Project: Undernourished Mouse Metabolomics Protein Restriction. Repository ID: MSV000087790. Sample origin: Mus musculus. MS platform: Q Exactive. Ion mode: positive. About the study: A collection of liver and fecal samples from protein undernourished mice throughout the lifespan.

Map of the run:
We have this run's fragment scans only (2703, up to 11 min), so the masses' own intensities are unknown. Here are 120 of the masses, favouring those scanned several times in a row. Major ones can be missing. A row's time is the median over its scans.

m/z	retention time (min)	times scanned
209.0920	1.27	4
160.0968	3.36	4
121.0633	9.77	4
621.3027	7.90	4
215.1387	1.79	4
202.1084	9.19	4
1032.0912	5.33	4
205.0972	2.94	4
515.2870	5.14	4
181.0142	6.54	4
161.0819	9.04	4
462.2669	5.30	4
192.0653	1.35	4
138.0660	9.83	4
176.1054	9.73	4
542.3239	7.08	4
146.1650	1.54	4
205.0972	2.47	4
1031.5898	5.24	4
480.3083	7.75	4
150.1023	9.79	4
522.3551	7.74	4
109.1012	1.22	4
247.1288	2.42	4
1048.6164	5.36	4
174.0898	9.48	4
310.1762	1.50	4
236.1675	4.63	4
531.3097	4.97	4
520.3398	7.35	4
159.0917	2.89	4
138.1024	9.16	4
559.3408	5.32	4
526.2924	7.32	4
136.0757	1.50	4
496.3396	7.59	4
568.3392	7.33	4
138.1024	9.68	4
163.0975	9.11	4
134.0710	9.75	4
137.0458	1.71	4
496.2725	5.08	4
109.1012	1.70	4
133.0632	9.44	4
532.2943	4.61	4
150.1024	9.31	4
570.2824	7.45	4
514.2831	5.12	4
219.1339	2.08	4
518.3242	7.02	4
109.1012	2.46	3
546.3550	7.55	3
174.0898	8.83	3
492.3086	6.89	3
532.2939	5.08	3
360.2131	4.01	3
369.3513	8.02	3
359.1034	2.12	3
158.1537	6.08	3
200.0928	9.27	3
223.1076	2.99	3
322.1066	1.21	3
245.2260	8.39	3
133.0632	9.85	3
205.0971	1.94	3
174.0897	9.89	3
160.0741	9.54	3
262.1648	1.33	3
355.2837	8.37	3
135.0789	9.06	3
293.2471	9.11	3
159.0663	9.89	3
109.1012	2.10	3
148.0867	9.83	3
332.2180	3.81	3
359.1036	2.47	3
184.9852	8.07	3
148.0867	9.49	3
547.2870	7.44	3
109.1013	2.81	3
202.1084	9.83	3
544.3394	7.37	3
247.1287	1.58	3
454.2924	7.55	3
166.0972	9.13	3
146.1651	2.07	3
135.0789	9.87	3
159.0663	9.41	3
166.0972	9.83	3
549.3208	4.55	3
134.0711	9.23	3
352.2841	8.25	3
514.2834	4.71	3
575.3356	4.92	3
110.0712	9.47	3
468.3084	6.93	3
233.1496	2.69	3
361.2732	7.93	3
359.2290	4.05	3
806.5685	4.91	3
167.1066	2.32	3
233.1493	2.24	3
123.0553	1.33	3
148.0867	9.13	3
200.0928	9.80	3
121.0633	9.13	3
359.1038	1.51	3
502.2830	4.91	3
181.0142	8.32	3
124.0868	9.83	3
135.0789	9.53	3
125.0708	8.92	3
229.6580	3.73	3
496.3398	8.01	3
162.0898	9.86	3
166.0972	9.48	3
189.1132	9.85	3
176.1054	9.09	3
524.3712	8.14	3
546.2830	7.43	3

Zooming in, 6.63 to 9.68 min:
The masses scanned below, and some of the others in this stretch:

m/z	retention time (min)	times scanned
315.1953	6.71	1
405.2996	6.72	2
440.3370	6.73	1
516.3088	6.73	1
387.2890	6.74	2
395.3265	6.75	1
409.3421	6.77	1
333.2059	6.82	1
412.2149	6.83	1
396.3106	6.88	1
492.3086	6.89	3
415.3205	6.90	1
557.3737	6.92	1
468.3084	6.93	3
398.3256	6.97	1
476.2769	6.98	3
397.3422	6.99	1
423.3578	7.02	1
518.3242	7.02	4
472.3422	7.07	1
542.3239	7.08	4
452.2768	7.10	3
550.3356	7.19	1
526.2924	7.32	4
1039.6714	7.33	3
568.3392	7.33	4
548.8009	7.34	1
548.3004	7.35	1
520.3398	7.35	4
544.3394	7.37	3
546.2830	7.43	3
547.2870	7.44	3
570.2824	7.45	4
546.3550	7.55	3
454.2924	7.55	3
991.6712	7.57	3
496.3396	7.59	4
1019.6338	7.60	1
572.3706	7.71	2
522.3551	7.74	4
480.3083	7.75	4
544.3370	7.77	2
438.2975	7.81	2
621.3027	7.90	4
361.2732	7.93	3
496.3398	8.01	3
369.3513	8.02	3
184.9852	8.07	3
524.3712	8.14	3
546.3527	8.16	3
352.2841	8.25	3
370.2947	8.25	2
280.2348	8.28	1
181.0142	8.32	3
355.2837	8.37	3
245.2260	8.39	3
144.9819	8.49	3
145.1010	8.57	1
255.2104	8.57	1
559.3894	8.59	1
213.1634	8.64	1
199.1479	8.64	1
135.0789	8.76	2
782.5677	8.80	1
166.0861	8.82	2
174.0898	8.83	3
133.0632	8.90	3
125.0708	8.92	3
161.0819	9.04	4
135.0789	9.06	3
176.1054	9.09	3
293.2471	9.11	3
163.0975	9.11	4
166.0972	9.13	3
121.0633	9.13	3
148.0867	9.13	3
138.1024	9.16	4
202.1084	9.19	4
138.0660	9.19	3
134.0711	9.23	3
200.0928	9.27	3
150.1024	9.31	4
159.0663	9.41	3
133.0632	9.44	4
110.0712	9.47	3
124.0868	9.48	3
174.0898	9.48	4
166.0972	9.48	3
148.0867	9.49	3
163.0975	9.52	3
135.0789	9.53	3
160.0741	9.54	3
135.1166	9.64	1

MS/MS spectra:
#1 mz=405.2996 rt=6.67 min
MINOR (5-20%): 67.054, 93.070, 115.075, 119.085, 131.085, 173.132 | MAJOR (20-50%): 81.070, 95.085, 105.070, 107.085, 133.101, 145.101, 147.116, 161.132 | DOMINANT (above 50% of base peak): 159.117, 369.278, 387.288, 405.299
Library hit: COC(=O)CCC(C)C1CCC2C3CC(=O)C4CC(O)CCC4(C)C3CCC12C; C25H40O4; [M+H]+. (Lipids and lipid-like molecules / Steroids and steroid derivatives).
Fragment ions:
  81.070 C6H9+
  93.070 C7H9+
  95.085 C7H11+
  105.070 C8H9+
  107.085 C8H11+
  115.075 C6H11O2+ (piece *C(C)CCC(=O)OC)
  119.085 C9H11+
  131.085 C10H11+
  133.101 C10H13+
  145.101 C11H13+
  147.116 C11H15+
  159.117 C12H15+
  161.132 C12H17+
  173.132 C13H17+
  387.288 C25H39O3+ (loss of H2O)
  405.299 precursor

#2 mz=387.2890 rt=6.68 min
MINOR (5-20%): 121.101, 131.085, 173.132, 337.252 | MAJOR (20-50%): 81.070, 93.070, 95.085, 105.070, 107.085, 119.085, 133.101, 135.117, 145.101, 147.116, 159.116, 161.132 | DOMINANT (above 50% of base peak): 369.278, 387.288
Comes out with scan 1, and the two masses fit one molecule, C25H40O4, as [M+H]+ there and [M+H-H2O]+ here. That would make the ion C25H39O3+.
Fragment ions:
  81.070 C6H9+
  93.070 C7H9+
  95.085 C7H11+
  105.070 C8H9+
  107.085 C8H11+
  119.085 C9H11+
  121.101 C9H13+
  131.085 C10H11+
  133.101 C10H13+
  135.117 C10H15+
  145.101 C11H13+
  147.116 C11H15+
  159.116 C12H15+
  161.132 C12H17+
  173.132 C13H17+
  337.252 C24H33O+
  369.278 C25H37O2+ (loss of H2O)
  387.288 precursor

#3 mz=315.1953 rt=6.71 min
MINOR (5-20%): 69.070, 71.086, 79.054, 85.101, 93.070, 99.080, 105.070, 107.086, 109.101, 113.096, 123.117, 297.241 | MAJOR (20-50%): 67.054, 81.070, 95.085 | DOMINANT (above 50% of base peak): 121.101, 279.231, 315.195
Best ion formula, uncertain: C20H27O3+. This ion alone may not settle the call. (p = 0.89).
Fragment ions:
  67.054 C5H7+
  69.070 C5H9+
  71.086 C5H11+
  79.054 C6H7+
  81.070 C6H9+
  85.101 C6H13+
  93.070 C7H9+
  95.085 C7H11+
  99.080 C6H11O+
  105.070 C8H9+
  107.086 C8H11+
  109.101 C8H13+
  113.096 C7H13O+
  121.101 C9H13+ (loss of C11H14O3)
  123.117 C9H15+ (loss of C11H12O3)
  315.195 precursor

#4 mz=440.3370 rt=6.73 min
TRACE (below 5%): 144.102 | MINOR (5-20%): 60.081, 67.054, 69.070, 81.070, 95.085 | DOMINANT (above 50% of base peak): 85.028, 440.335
Lipid: CAR 18:2;O (C25H45NO5, [M+H]+).
Fragment ions:
  60.081 C3H10N+
  67.054 C5H7+
  69.070 C5H9+
  81.070 C6H9+
  85.028 C4H5O2+
  95.085 C7H11+
  440.335 precursor

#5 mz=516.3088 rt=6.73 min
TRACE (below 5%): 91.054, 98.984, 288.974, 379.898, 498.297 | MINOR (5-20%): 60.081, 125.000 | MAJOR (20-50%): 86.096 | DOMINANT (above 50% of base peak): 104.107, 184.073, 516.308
lysophosphatidylcholine; LPC 18:4; C26H46NO7P; [M+H]+.
Fragment ions:
  60.081 C3H10N+
  86.096 C5H12N+
  91.054 C7H7+
  104.107 C5H14NO+
  125.000 C2H6O4P+
  184.073 C5H15NO4P+
  498.297 C26H45NO6P+ (loss of H2O)
  516.308 precursor

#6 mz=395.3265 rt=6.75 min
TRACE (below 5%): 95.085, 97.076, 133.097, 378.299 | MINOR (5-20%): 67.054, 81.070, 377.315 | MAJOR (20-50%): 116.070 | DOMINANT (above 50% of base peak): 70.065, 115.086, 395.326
Likely formula C23H42N2O3 ([M+H]+, ion C23H43N2O3+). (p = 0.98). Likely class: Carboxylic acids and derivatives.
Fragment ions:
  67.054 C5H7+
  70.065 C4H8N+
  81.070 C6H9+
  115.086 C5H11N2O+
  116.070 C5H10NO2+
  133.097 C5H13N2O2+
  377.315 C23H41N2O2+ (loss of H2O)
  378.299 C23H40NO3+ (loss of NH3)
  395.326 precursor

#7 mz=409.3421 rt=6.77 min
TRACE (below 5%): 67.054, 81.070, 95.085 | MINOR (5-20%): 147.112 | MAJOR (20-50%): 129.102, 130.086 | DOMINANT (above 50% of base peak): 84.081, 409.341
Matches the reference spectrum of FA 18:2 amide of lysine: C24H44N2O3, ion [M+H]+. Compound class: N-acyl amide.
Fragment ions:
  67.054 C5H7+
  81.070 C6H9+
  84.081 C5H10N+
  95.085 C7H11+
  129.102 C6H13N2O+
  130.086 C6H12NO2+
  147.112 C6H15N2O2+
  409.341 precursor

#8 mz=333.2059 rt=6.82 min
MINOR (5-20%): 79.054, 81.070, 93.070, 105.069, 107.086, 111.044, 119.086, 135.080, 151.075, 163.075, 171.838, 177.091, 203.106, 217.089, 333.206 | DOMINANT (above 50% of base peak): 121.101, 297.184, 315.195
Ion formula C20H29O4+; adduct and structure open. (p = 1.00).
Fragment ions:
  79.054 C6H7+
  81.070 C6H9+
  93.070 C7H9+
  105.069 C8H9+
  107.086 C8H11+
  111.044 C6H7O2+
  119.086 C9H11+
  121.101 C9H13+
  135.080 C9H11O+ (loss of C11H18O3)
  151.075 C9H11O2+ (loss of C11H18O2)
  163.075 C10H11O2+ (loss of C10H18O2)
  177.091 C11H13O2+ (loss of C9H16O2)
  203.106 C13H15O2+ (loss of C7H14O2)
  297.184 C20H25O2+ (loss of 2 H2O)
  315.195 C20H27O3+ (loss of H2O)
  333.206 precursor

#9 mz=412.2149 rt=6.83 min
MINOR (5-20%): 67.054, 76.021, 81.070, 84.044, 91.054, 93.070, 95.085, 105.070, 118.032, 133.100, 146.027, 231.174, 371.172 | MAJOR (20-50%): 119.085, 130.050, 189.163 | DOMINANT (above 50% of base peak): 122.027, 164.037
Likely formula C21H33NO5S ([M+H]+, ion C21H34NO5S+). (p = 0.92). Likely class: Carboxylic acids and derivatives.
Fragment ions:
  67.054 C5H7+
  76.021 C2H6NS+
  81.070 C6H9+
  84.044 C4H6NO+
  91.054 C7H7+
  93.070 C7H9+
  95.085 C7H11+
  105.070 C8H9+
  118.032 C4H8NOS+
  119.085 C9H11+
  122.027 C3H8NO2S+
  130.050 C5H8NO3+
  133.100 C10H13+
  146.027 C5H8NO2S+
  164.037 C5H10NO3S+
  189.163 C14H21+
  231.174 C16H23O+ (loss of C5H11NO4S)
Possible structures for C21H33NO5S [M+H]+ (probability):
  CCCCCCCC=CC=CC=CC(CC(=O)O)SCC(NC(C)=O)C(=O)O (in silico): 0.14
  CCCCCC=CC=CC=CC(CCCC(=O)O)SCC(NC(C)=O)C(=O)O (in silico): 0.03
  other: 0.83

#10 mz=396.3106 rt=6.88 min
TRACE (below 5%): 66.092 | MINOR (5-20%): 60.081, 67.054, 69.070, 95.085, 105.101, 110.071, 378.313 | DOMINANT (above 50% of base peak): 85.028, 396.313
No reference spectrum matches. Formula candidates: C23H42NO4+, score 0.73. Under C23H42NO4+: peaks explained: 95.085 C7H11+, 85.028 C4H5O2+, 69.070 C5H9+, 67.054 C5H7+, 60.081 C3H10N+.

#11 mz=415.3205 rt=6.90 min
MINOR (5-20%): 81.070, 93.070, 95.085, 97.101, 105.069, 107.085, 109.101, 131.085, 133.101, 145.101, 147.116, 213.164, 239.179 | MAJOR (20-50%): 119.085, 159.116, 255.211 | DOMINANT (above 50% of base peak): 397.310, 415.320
[M+H-2H2O]+ of C27H46O5; a weak lead is trihydroxycholestanoic acid, CC(CCCC(C)C1CCC2C3C(O)CC4CC(O)CCC4(C)C3CC(O)C12C)C(=O)O or something close to it. (p = 0.63). Likely class: Steroids and steroid derivatives.
Fragment ions:
  81.070 C6H9+
  93.070 C7H9+
  95.085 C7H11+
  97.101 C7H13+
  105.069 C8H9+
  107.085 C8H11+
  109.101 C8H13+
  119.085 C9H11+
  131.085 C10H11+
  133.101 C10H13+
  145.101 C11H13+
  147.116 C11H15+
  159.116 C12H15+
  213.164 C16H21+
  239.179 C18H23+ (loss of C9H20O3)
  255.211 C19H27+ (loss of C8H16O3)
  397.310 C27H41O2+ (loss of H2O)
  415.320 precursor
Possible structures for C27H46O5 [M+H-2H2O]+ (probability):
  trihydroxycholestanoic acid, CC(CCCC(C)C1CCC2C3C(O)CC4CC(O)CCC4(C)C3CC(O)C12C)C(=O)O: 0.08
  CCC1C(O)C2C(CC(O)C3(C)C(C(C)CC(C)C(=O)O)CCC23)C2(C)CCC(O)CC12: 0.03
  other: 0.89

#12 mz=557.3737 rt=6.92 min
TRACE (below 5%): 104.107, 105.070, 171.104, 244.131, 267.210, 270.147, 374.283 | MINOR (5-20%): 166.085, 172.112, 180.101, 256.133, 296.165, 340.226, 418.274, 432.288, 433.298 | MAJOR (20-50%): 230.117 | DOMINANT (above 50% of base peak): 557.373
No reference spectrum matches. No formula scored well. Small ions: 172.112 C12H14N+, 105.070 C8H9+, 104.107 C5H14NO+. Commonly read as 104.107 (choline), though other structures fit.

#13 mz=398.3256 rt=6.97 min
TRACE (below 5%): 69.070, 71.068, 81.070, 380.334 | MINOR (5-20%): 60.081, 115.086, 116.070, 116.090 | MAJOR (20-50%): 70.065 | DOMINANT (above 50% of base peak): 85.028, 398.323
Ion formula C23H44NO4+; adduct and structure open. (p = 0.98). Likely class: Fatty Acyls.
Fragment ions:
  60.081 C3H10N+
  70.065 C4H8N+
  85.028 C4H5O2+
  116.070 C5H10NO2+
  398.323 precursor

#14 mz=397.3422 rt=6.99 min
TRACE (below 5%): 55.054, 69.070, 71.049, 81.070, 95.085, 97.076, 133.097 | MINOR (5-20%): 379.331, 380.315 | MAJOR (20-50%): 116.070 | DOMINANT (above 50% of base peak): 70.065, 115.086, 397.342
Likely formula C23H44N2O3 ([M+H]+, ion C23H45N2O3+). (p = 0.97). Likely class: Carboxylic acids and derivatives.
Fragment ions:
  69.070 C5H9+
  70.065 C4H8N+
  115.086 C5H11N2O+
  116.070 C5H10NO2+
  133.097 C5H13N2O2+
  379.331 C23H43N2O2+ (loss of H2O)
  380.315 C23H42NO3+ (loss of NH3)
  397.342 precursor

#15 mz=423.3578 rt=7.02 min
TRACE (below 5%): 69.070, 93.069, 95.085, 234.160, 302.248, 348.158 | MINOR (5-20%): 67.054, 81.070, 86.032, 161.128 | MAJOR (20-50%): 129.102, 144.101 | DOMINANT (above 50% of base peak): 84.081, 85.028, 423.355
Likely formula C25H46N2O3 ([M+H]+, ion C25H47N2O3+). (p = 0.77). Likely class: Carboxylic acids and derivatives.
Fragment ions:
  67.054 C5H7+
  69.070 C5H9+
  81.070 C6H9+
  84.081 C5H10N+
  85.028 C4H5O2+
  93.069 C7H9+
  129.102 C6H13N2O+
  144.101 C7H14NO2+
  161.128 C7H17N2O2+
  423.355 precursor

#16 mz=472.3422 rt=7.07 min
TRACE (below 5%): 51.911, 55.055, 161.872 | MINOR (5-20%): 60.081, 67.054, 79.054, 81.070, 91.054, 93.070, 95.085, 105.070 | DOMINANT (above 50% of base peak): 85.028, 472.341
Ion formula C29H46NO4+; adduct and structure open. (p = 1.00). Likely class: Fatty Acyls.
Fragment ions:
  55.055 C4H7+
  60.081 C3H10N+
  67.054 C5H7+
  79.054 C6H7+
  81.070 C6H9+
  85.028 C4H5O2+
  91.054 C7H7+
  93.070 C7H9+
  95.085 C7H11+
  105.070 C8H9+
  472.341 precursor

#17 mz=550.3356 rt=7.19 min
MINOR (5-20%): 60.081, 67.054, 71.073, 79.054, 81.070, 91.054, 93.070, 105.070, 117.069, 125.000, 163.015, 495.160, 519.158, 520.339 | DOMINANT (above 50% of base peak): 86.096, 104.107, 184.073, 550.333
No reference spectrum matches. No formula scored well. Small ions: 117.069 C9H9+, 105.070 C8H9+, 104.107 C5H14NO+, 93.070 C7H9+, 91.054 C7H7+, 86.096 C5H12N+, 81.070 C6H9+, 79.054 C6H7+, 67.054 C5H7+, 60.081 C3H10N+. Commonly read as 104.107 (choline), 91.054 (benzyl or tropylium), though other structures fit.

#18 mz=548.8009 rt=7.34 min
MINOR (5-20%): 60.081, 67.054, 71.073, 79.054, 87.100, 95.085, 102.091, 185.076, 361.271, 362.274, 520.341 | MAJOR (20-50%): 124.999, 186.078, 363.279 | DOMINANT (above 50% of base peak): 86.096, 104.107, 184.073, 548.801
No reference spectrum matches. No formula scored well. Small ions: 104.107 C5H14NO+, 102.091 C5H12NO+, 95.085 C7H11+, 86.096 C5H12N+, 79.054 C6H7+, 67.054 C5H7+, 60.081 C3H10N+. Commonly read as 104.107 (choline), though other structures fit.

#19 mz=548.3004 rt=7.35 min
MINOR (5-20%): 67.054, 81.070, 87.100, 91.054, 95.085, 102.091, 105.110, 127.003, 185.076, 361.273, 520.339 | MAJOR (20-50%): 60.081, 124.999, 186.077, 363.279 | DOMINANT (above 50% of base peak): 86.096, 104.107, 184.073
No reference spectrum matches. No formula scored well. Small ions: 104.107 C5H14NO+, 102.091 C5H12NO+, 95.085 C7H11+, 91.054 C7H7+, 86.096 C5H12N+, 81.070 C6H9+, 67.054 C5H7+, 60.081 C3H10N+. Commonly read as 104.107 (choline), though other structures fit.

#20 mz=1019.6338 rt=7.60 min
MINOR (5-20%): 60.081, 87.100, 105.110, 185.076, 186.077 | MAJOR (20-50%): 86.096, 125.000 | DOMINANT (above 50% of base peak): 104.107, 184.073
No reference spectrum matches. No formula scored well. Small ions: 104.107 C5H14NO+, 86.096 C5H12N+, 60.081 C3H10N+. Commonly read as 104.107 (choline), though other structures fit.

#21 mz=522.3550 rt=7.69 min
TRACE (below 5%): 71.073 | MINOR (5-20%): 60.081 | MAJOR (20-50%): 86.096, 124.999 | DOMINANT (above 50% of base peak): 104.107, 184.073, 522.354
Fragments are those of a lysophosphatidylcholine. Mass fits LPC 18:1, C26H52NO7P, as [M+H]+.
Fragment ions:
  60.081 C3H10N+
  86.096 C5H12N+
  104.107 C5H14NO+
  124.999 C2H6O4P+
  184.073 C5H15NO4P+
  522.354 precursor

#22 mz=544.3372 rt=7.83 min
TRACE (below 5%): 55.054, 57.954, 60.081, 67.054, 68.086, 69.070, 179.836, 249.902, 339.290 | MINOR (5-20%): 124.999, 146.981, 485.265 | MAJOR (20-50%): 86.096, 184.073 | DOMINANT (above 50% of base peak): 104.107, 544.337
Elutes with scan 21, and together they fit one molecule, C26H52NO7P, as [M+H]+ there and [M+Na]+ here. So this ion is probably C26H52NNaO7P+.
Fragment ions:
  55.054 C4H7+
  60.081 C3H10N+
  67.054 C5H7+
  69.070 C5H9+
  86.096 C5H12N+
  104.107 C5H14NO+
  146.981 C2H5NaO4P+
  544.337 precursor

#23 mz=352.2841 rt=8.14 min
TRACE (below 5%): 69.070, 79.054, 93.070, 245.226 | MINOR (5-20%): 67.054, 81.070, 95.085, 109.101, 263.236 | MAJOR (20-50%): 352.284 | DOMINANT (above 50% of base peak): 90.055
C21H37NO3, seen as [M+H]+: FA 18:2 amide of alanine.
Fragment ions:
  67.054 C5H7+
  69.070 C5H9+
  79.054 C6H7+
  81.070 C6H9+
  90.055 C3H8NO2+
  93.070 C7H9+
  95.085 C7H11+
  109.101 C8H13+
  245.226 C18H29+ (loss of C3H9NO3)
  263.236 C18H31O+ (loss of C3H7NO2)
  352.284 precursor

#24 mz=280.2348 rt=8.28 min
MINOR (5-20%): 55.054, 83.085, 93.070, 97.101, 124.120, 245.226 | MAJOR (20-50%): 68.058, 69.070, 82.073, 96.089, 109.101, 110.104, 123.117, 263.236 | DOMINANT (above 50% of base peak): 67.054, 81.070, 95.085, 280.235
Ion formula C18H31O2+; adduct and structure open. The selected precursor is its M+1 isotope peak. (p = 0.98)

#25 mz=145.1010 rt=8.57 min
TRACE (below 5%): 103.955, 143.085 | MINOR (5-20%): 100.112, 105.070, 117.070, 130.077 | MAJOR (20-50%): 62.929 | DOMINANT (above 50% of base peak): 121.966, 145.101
Ion formula C11H13+; adduct and structure open. A better scan would help confirm this. Much of the strong signal is not assigned to this ion.

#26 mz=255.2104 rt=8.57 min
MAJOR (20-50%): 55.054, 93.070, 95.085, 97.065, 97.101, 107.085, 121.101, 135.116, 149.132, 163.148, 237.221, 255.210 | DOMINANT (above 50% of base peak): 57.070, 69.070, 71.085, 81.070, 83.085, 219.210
Best ion formula, uncertain: C19H27+. (p = 0.69).
Fragment ions:
  55.054 C4H7+
  57.070 C4H9+ (loss of C15H18)
  69.070 C5H9+ (loss of C14H18)
  71.085 C5H11+ (loss of C14H16)
  81.070 C6H9+ (loss of C13H18)
  83.085 C6H11+ (loss of C13H16)
  93.070 C7H9+ (loss of C12H18)
  95.085 C7H11+ (loss of C12H16)
  97.101 C7H13+ (loss of C12H14)
  107.085 C8H11+ (loss of C11H16)
  121.101 C9H13+ (loss of C10H14)
  135.116 C10H15+ (loss of C9H12)
  149.132 C11H17+ (loss of C8H10)
  163.148 C12H19+ (loss of C7H8)
  255.210 precursor

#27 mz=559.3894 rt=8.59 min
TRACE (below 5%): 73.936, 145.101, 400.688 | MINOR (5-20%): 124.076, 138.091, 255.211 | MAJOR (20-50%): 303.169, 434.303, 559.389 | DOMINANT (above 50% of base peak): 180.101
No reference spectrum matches. Formula candidates: C36H51N2O3+, score 0.48. Small ions: 138.091 C8H12NO+, 124.076 C7H10NO+.

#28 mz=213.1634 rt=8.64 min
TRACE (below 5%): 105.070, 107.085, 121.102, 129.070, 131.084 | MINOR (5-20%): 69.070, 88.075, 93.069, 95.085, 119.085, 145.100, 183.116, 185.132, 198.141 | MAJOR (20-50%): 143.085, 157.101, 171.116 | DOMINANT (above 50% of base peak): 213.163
Best ion formula, uncertain: C16H21+. (p = 0.80).
Fragment ions:
  69.070 C5H9+ (loss of C11H12)
  93.069 C7H9+ (loss of C9H12)
  95.085 C7H11+ (loss of C9H10)
  105.070 C8H9+ (loss of C8H12)
  107.085 C8H11+ (loss of C8H10)
  119.085 C9H11+ (loss of C7H10)
  121.102 C9H13+ (loss of C7H8)
  129.070 C10H9+ (loss of C6H12)
  143.085 C11H11+ (loss of C5H10)
  145.100 C11H13+ (loss of C5H8)
  157.101 C12H13+ (loss of C4H8)
  171.116 C13H15+ (loss of C3H6)
  183.116 C14H15+ (loss of C2H6)
  185.132 C14H17+ (loss of C2H4)
  198.141 C15H18+•
  213.163 precursor

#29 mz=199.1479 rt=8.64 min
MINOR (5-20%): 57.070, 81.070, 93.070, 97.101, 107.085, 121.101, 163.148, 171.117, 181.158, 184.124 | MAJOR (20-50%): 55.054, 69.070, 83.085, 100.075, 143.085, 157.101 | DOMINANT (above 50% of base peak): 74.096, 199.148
Best ion formula, uncertain: C15H19+. (p = 0.66).
Fragment ions:
  55.054 C4H7+ (loss of C11H12)
  57.070 C4H9+ (loss of C11H10)
  69.070 C5H9+ (loss of C10H10)
  81.070 C6H9+ (loss of C9H10)
  83.085 C6H11+ (loss of C9H8)
  93.070 C7H9+ (loss of C8H10)
  97.101 C7H13+ (loss of C8H6)
  107.085 C8H11+ (loss of C7H8)
  121.101 C9H13+ (loss of C6H6)
  143.085 C11H11+ (loss of C4H8)
  157.101 C12H13+ (loss of C3H6)
  171.117 C13H15+ (loss of C2H4)
  184.124 C14H16+•
  199.148 precursor

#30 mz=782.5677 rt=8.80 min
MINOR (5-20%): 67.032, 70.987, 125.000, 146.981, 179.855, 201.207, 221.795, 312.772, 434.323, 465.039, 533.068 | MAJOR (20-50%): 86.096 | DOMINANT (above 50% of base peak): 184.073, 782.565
Best ion formula, uncertain: C42H82NNaO8P+. (p = 0.86). Likely class: Glycerophospholipids. A better scan would help confirm this.
Fragment ions:
  86.096 C5H12N+
  146.981 C2H5NaO4P+
  434.323 C24H45NNaO4+
  782.565 precursor

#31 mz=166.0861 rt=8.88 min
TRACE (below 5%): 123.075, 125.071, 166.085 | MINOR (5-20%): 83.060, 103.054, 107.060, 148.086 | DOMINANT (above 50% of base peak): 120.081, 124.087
C9H11NO2, seen as [M+H]+; assigned to Phenylalanine, NC(Cc1ccccc1)C(=O)O.

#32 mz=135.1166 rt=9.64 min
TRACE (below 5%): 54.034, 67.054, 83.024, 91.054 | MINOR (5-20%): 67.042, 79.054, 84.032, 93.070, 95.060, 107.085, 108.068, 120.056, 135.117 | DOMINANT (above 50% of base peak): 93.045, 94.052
Best ion formula, uncertain: C10H15+. This ion alone may not settle the call.

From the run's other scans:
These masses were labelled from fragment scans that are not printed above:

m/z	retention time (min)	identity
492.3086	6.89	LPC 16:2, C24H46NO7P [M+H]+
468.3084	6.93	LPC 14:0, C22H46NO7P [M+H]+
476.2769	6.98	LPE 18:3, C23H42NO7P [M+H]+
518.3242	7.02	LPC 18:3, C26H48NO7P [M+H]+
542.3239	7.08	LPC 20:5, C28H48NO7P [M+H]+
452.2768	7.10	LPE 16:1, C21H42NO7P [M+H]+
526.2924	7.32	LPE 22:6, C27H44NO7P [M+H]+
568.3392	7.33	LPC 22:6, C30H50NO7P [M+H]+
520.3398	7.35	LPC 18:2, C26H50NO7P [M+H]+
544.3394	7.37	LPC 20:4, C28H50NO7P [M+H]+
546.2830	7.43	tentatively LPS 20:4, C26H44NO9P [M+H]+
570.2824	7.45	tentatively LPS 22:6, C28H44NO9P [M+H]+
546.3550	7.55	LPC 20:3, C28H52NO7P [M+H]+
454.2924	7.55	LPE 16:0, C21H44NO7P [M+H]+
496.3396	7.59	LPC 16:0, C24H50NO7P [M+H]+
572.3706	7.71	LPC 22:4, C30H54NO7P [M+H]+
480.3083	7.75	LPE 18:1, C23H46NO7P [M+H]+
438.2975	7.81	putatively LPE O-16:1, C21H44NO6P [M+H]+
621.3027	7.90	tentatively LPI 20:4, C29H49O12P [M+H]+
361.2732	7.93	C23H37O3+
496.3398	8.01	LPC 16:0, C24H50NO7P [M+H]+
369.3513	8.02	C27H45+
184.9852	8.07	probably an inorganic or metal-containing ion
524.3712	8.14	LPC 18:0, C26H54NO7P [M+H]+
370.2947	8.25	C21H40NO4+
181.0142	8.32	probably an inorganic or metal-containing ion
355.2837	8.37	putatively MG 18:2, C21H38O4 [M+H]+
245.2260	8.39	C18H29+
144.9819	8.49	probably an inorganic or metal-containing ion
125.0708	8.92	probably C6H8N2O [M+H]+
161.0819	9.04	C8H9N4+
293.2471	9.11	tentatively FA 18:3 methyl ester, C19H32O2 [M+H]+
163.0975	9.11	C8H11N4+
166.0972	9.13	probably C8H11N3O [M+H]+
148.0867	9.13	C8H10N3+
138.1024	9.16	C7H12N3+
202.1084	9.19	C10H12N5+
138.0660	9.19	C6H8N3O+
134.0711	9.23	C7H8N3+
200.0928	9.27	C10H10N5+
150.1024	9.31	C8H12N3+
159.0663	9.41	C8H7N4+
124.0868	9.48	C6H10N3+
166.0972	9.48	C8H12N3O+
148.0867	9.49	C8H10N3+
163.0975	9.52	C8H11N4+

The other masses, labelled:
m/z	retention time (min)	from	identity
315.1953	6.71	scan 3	tentatively C20H27O3+
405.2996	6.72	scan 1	putatively COC(=O)CCC(C)C1CCC2C3CC(=O)C4CC(O)CCC4(C)C3CCC12C, C25H40O4 [M+H]+
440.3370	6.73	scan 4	CAR 18:2;O, C25H45NO5 [M+H]+
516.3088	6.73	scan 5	LPC 18:4, C26H46NO7P [M+H]+
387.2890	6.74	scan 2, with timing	probably [M+H-H2O]+ of the molecule that gives 405.2996 (C25H40O4)
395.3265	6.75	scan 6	probably C23H42N2O3 [M+H]+
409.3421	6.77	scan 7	putatively FA 18:2 amide of lysine, C24H44N2O3 [M+H]+
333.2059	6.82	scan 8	C20H29O4+
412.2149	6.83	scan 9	probably C21H33NO5S [M+H]+
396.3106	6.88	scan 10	unknown
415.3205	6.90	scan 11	tentatively trihydroxycholestanoic acid or an isomer, C27H46O5 [M+H-2H2O]+
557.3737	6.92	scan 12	unknown
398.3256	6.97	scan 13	C23H44NO4+
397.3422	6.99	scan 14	probably C23H44N2O3 [M+H]+
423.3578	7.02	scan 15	probably C25H46N2O3 [M+H]+
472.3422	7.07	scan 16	C29H46NO4+
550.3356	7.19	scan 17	unknown
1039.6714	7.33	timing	probably [2M+H]+ of the molecule that gives 520.3398 (LPC 18:2)
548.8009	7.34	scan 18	unknown
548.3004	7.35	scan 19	unknown
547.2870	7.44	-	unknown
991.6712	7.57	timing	probably [2M+H]+ of the molecule that gives 496.3396 (LPC 16:0)
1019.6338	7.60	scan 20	unknown
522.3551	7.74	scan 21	LPC 18:1, C26H52NO7P [M+H]+
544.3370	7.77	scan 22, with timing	probably [M+Na]+ of the molecule that gives 522.3551 (LPC 18:1)
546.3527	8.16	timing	probably [M+Na]+ of the molecule that gives 524.3712 (LPC 18:0)
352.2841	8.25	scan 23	putatively FA 18:2 amide of alanine, C21H37NO3 [M+H]+
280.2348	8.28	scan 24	perhaps an isotope peak of C18H31O2+
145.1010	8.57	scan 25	probably C11H13+ (the spectrum may be mixed)
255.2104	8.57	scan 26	tentatively C19H27+
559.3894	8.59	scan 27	unknown
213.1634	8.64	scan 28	tentatively C16H21+
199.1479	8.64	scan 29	tentatively C15H19+
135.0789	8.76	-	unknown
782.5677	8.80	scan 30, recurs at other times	tentatively C42H82NNaO8P+ (perhaps background, or a peak's tail)
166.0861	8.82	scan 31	likely Phenylalanine, C9H11NO2 [M+H]+
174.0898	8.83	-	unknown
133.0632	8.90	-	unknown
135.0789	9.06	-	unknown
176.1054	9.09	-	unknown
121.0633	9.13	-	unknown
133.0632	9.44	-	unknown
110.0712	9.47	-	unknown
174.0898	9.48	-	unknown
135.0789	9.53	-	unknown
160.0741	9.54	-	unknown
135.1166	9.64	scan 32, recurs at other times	tentatively C10H15+ (perhaps background, or a peak's tail)

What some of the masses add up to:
- At 6.72 min, 2 masses probably come from one molecule, putatively COC(=O)CCC(C)C1CCC2C3CC(=O)C4CC(O)CCC4(C)C3CCC12C (C25H40O4): 405.2996 [M+H]+ and 387.2890 [M+H-H2O]+.
- At 7.35 min, 2 masses probably come from one molecule, LPC 18:2 (C26H50NO7P): 520.3398 [M+H]+ and 1039.6714 [2M+H]+.
- At 7.59 min, 2 masses probably come from one molecule, LPC 16:0 (C24H50NO7P): 496.3396 [M+H]+ and 991.6712 [2M+H]+.
- At 7.74 min, 2 masses probably come from one molecule, LPC 18:1 (C26H52NO7P): 522.3551 [M+H]+ and 544.3370 [M+Na]+.
- At 8.14 min, 2 masses probably come from one molecule, LPC 18:0 (C26H54NO7P): 524.3712 [M+H]+ and 546.3527 [M+Na]+.